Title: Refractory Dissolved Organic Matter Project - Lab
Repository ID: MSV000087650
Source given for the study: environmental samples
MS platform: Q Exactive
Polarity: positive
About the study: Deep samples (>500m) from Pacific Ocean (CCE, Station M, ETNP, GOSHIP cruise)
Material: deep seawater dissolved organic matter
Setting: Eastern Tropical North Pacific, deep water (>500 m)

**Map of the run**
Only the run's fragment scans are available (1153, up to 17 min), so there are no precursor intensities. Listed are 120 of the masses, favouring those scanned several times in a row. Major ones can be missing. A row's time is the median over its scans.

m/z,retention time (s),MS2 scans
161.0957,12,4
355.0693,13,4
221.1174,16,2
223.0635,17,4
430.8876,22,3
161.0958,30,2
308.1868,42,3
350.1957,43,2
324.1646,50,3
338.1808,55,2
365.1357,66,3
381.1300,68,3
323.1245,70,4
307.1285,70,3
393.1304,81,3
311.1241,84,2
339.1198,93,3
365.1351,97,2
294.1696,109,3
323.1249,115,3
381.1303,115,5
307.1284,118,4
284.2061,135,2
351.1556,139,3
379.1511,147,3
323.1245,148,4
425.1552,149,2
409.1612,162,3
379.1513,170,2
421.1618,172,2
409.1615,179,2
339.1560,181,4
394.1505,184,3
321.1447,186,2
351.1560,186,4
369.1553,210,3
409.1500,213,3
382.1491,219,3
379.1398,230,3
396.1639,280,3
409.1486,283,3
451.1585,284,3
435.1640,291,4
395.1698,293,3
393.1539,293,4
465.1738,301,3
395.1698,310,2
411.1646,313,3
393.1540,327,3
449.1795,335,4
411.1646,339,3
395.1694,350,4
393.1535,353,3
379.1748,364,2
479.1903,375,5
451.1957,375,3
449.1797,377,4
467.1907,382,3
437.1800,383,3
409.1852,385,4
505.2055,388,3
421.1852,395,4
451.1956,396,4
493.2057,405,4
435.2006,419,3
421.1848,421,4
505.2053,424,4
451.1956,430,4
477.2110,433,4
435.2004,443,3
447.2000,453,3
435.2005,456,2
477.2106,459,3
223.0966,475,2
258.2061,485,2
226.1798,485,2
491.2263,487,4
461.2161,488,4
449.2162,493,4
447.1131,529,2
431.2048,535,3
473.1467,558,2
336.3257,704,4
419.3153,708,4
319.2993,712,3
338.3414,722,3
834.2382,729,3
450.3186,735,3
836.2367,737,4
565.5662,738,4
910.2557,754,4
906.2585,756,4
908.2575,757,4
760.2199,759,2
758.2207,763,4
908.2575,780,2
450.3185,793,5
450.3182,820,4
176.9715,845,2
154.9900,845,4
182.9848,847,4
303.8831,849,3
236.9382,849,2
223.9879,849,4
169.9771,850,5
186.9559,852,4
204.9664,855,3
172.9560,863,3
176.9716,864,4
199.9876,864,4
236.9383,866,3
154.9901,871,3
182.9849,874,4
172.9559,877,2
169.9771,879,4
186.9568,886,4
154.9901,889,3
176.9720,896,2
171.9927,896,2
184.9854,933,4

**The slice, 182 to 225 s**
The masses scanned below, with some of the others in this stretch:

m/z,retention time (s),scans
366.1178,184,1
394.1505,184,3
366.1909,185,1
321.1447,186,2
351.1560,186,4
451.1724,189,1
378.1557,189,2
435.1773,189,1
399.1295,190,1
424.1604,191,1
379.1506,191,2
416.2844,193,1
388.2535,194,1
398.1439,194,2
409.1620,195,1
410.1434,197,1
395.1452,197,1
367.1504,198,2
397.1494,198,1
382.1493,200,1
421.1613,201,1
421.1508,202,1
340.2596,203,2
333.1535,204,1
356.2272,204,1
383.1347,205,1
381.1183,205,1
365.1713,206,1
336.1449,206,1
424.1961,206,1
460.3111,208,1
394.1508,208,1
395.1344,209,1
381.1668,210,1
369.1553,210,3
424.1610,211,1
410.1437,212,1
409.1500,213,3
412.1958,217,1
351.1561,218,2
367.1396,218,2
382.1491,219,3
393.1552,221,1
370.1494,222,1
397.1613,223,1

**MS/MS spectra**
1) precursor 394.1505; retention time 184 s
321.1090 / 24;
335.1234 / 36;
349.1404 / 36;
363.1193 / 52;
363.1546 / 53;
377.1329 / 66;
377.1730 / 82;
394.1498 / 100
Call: Tentative composition C19H24NO8+. This scan alone may not settle the call.

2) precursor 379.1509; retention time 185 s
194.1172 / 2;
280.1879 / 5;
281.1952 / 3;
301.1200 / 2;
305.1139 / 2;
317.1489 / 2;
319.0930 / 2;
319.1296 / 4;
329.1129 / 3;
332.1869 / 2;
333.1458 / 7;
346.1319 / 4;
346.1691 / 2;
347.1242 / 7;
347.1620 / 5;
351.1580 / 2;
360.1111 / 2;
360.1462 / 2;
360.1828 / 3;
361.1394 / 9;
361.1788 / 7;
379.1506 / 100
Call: Tentative composition C21H24NaO5+.

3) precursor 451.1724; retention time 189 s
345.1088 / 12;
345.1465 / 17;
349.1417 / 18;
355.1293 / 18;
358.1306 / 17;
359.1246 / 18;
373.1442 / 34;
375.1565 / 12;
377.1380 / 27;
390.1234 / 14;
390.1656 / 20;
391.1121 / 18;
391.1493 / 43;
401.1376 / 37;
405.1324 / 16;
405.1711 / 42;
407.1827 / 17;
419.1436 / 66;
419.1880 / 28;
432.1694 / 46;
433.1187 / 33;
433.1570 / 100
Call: Tentative composition C24H28NaO7+.

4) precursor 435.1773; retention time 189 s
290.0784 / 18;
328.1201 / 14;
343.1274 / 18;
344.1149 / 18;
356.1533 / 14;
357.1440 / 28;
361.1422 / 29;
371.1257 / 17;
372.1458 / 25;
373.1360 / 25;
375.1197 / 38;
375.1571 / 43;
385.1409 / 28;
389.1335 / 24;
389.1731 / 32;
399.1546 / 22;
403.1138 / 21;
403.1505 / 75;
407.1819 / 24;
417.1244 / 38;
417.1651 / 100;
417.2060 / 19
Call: Mass differences fit H2O to 417.1651, CO to 407.1819, CH4O to 403.1505, C2H6O to 389.1335.

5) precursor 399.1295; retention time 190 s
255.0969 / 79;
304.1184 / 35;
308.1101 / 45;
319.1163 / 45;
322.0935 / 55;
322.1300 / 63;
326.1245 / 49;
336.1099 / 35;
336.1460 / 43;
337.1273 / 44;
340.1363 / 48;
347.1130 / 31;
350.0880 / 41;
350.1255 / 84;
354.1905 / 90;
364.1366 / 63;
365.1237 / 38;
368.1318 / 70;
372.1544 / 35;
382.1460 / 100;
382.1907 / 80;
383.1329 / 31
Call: Unassigned.

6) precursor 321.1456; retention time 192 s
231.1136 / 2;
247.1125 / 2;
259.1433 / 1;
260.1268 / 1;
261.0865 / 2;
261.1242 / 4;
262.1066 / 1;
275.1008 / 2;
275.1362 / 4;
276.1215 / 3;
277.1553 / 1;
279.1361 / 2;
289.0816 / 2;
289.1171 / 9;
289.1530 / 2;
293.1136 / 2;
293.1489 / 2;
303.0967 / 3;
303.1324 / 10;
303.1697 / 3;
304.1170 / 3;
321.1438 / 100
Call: The ion is C16H21N2O5+.
Assigned peaks:
- m/z 321.1438 precursor
- m/z 304.1170 C16H18NO5+
- m/z 303.1324 C16H19N2O4+
- m/z 293.1489 C15H21N2O4+
- m/z 289.1171 C15H17N2O4+
- m/z 276.1215 C15H18NO4+
- m/z 275.1008 C14H15N2O4+
- m/z 262.1066 C14H16NO4+
- m/z 261.0865 C13H13N2O4+
- m/z 260.1268 C15H18NO3+
- m/z 259.1433 C15H19N2O2+

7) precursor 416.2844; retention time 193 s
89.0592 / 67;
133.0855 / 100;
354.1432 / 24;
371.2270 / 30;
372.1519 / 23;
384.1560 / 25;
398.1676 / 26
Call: Tentative composition C18H42NO9+.
Assigned peaks:
- m/z 371.2270 C16H35O9+
- m/z 133.0855 C6H13O3+
- m/z 89.0592 C4H9O2+

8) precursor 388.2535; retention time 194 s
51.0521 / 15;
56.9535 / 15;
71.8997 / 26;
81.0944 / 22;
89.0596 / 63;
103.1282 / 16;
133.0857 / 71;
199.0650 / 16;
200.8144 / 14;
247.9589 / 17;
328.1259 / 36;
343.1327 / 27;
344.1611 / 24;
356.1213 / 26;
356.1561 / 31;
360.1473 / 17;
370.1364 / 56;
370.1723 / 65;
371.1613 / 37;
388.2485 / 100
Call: Likely Octaethylene glycol, OCCOCCOCCOCCOCCOCCOCCOCCO (C16H34O9, [M+NH4]+).

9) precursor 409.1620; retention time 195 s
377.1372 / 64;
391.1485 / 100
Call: Tentative composition C22H26NaO6+.
Assigned peaks:
- m/z 391.1485 C22H24NaO5+

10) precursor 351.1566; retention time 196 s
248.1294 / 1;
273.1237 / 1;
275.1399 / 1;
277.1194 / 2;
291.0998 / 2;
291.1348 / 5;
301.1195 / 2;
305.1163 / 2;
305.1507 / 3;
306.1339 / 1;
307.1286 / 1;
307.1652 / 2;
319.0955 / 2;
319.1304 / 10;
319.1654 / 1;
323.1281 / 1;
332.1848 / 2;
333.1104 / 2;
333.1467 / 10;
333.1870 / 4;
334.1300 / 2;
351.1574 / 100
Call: Reads as metal adduct ion.

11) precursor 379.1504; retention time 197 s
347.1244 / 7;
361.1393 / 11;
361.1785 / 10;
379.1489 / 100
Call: Tentative composition C21H24NaO5+.
Assigned peaks:
- m/z 379.1489 precursor
- m/z 361.1393 C21H22NaO4+
- m/z 347.1244 C20H20NaO4+

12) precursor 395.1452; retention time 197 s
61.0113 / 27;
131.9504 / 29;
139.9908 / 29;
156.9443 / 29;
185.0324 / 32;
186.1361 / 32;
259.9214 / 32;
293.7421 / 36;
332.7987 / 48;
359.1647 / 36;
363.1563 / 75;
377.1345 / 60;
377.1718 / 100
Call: Tentative composition C21H24NaO6+.

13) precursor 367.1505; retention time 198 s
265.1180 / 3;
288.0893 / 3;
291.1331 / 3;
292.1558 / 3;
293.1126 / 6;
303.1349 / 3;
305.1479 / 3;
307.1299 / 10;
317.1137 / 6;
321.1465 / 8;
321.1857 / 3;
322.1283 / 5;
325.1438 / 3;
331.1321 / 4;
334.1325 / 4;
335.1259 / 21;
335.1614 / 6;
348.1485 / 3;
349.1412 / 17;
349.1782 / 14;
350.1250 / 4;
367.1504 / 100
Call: Mass differences fit CH3NO to 322.1283, C2H4O2 to 307.1299, CH2O2 + H2O to 303.1349.

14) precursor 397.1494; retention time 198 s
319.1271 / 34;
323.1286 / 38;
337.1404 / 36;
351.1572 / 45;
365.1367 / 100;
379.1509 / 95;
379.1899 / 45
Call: Reads as metal adduct ion. This scan alone may not settle the call.

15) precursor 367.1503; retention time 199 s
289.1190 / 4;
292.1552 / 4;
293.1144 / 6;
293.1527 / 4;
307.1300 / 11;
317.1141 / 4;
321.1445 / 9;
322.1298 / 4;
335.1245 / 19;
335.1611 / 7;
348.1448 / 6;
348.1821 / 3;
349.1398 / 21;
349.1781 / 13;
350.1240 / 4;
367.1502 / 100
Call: Tentative composition C20H24NaO5+.
Assigned peaks:
- m/z 367.1502 precursor
- m/z 349.1398 C20H22NaO4+
- m/z 335.1245 C19H20NaO4+
- m/z 321.1445 C19H22NaO3+
- m/z 307.1300 C18H20NaO3+
- m/z 293.1527 C20H21O2+
- m/z 293.1144 C17H18NaO3+
- m/z 289.1190 C18H18NaO2+

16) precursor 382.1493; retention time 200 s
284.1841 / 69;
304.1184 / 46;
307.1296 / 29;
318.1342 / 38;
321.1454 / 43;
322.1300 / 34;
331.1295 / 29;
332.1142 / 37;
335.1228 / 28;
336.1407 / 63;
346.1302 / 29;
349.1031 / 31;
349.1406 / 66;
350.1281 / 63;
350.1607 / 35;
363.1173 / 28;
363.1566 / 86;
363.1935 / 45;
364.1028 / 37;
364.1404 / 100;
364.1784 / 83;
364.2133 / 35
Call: Reads as metal adduct ion. This scan alone may not settle the call.

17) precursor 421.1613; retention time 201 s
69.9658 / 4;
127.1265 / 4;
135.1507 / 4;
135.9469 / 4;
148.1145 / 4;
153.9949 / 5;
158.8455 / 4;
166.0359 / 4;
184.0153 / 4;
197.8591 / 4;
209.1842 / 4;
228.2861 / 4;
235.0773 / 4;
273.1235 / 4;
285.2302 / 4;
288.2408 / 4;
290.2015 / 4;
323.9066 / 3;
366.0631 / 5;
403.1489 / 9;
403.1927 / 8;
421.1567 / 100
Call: Tentative composition C23H26NaO6+. This scan alone may not settle the call.

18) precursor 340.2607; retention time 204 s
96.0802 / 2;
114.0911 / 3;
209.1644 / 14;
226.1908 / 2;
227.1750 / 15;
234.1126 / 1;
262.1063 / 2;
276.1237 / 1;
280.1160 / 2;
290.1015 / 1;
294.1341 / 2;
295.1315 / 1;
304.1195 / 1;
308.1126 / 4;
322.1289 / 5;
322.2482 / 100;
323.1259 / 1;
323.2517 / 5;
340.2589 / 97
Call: Likely O=C1CCCCCNC(=O)CCCCCNC(=O)CCCCCN1 (C18H33N3O3, [M+H]+). Likely class: Lactams.
Assigned peaks:
- m/z 340.2589 precursor
- m/z 322.2482 C18H32N3O2+
- m/z 227.1750 C12H23N2O2+
- m/z 209.1644 C12H21N2O+
Candidates for C18H33N3O3 [M+H]+, with the chance of each:
- O=C1CCCCCNC(=O)CCCCCNC(=O)CCCCCN1 (0.74)
- something else (0.26)

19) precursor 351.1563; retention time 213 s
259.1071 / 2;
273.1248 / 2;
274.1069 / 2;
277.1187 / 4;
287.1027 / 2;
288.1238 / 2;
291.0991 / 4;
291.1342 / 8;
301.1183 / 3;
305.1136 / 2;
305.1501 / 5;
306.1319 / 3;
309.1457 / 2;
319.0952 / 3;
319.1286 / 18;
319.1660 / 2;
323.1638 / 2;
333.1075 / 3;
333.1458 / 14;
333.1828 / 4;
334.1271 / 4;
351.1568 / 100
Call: Reads as metal adduct ion.

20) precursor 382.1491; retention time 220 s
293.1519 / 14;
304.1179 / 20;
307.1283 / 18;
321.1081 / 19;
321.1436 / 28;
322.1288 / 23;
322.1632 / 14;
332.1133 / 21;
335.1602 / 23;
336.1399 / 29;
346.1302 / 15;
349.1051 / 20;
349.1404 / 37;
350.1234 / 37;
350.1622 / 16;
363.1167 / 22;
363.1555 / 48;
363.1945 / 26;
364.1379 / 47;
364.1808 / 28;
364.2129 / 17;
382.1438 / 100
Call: Mass differences fit H2O to 364.1379.

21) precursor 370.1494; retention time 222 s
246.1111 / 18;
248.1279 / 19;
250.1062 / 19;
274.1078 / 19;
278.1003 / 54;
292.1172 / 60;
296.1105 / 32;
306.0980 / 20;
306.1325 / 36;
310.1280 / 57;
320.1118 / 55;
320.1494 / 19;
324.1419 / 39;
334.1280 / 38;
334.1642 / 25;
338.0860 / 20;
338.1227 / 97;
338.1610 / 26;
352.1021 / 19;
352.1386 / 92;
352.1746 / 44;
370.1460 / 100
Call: Tentative composition C17H24NO8+.
Assigned peaks:
- m/z 370.1460 precursor
- m/z 352.1386 C17H22NO7+
- m/z 338.1227 C16H20NO7+
- m/z 334.1280 C17H20NO6+
- m/z 324.1419 C16H22NO6+
- m/z 320.1118 C16H18NO6+
- m/z 310.1280 C15H20NO6+
- m/z 306.1325 C16H20NO5+
- m/z 296.1105 C14H18NO6+
- m/z 292.1172 C15H18NO5+
- m/z 278.1003 C14H16NO5+
- m/z 250.1062 C13H16NO4+
- m/z 248.1279 C14H18NO3+
- m/z 246.1111 C14H16NO3+

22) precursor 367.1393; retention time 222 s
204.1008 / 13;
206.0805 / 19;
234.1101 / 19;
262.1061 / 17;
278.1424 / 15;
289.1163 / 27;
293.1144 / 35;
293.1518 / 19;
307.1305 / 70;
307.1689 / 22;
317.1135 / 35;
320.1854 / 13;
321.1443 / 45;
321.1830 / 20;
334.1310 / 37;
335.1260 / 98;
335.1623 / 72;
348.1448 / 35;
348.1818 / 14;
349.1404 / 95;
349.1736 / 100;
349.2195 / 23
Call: Reads as metal adduct ion.

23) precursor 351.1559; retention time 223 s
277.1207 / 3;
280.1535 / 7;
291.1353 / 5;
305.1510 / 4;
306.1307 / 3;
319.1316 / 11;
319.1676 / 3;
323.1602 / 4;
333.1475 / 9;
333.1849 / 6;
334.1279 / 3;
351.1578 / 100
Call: Reads as metal adduct ion.

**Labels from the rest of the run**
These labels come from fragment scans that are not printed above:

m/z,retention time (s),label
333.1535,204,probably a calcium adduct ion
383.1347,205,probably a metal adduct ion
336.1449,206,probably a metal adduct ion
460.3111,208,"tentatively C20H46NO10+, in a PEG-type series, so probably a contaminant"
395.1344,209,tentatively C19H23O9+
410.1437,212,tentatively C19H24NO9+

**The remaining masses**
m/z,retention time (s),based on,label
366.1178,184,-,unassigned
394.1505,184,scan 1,tentatively C19H24NO8+
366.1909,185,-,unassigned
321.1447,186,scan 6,C16H21N2O5+
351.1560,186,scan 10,probably a metal adduct ion
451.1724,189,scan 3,tentatively C24H28NaO7+
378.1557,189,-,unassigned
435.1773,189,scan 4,unassigned
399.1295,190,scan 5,unassigned
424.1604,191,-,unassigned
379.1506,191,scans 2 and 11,tentatively C21H24NaO5+
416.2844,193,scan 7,"tentatively C18H42NO9+, in a PEG-type series, so probably a contaminant"
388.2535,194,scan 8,"likely Octaethylene glycol, C16H34O9 [M+NH4]+, usually a lab contaminant"
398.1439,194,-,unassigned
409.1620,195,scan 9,tentatively C22H26NaO6+
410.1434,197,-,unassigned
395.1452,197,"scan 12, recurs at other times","tentatively C21H24NaO6+ (perhaps background, or a peak's tail)"
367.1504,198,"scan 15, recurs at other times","tentatively C20H24NaO5+ (perhaps background, or a peak's tail)"
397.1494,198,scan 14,probably a metal adduct ion
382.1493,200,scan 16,probably a metal adduct ion
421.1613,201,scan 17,tentatively C23H26NaO6+
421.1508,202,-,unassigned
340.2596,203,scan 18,"likely O=C1CCCCCNC(=O)CCCCCNC(=O)CCCCCN1, C18H33N3O3 [M+H]+, usually a lab contaminant"
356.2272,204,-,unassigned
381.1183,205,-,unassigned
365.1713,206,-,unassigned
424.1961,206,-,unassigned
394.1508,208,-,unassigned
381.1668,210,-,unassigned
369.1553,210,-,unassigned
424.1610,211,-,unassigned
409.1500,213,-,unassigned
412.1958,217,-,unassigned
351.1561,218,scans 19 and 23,probably a metal adduct ion
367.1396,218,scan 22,probably a metal adduct ion
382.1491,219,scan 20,unassigned
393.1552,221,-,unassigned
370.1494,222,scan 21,tentatively C17H24NO8+
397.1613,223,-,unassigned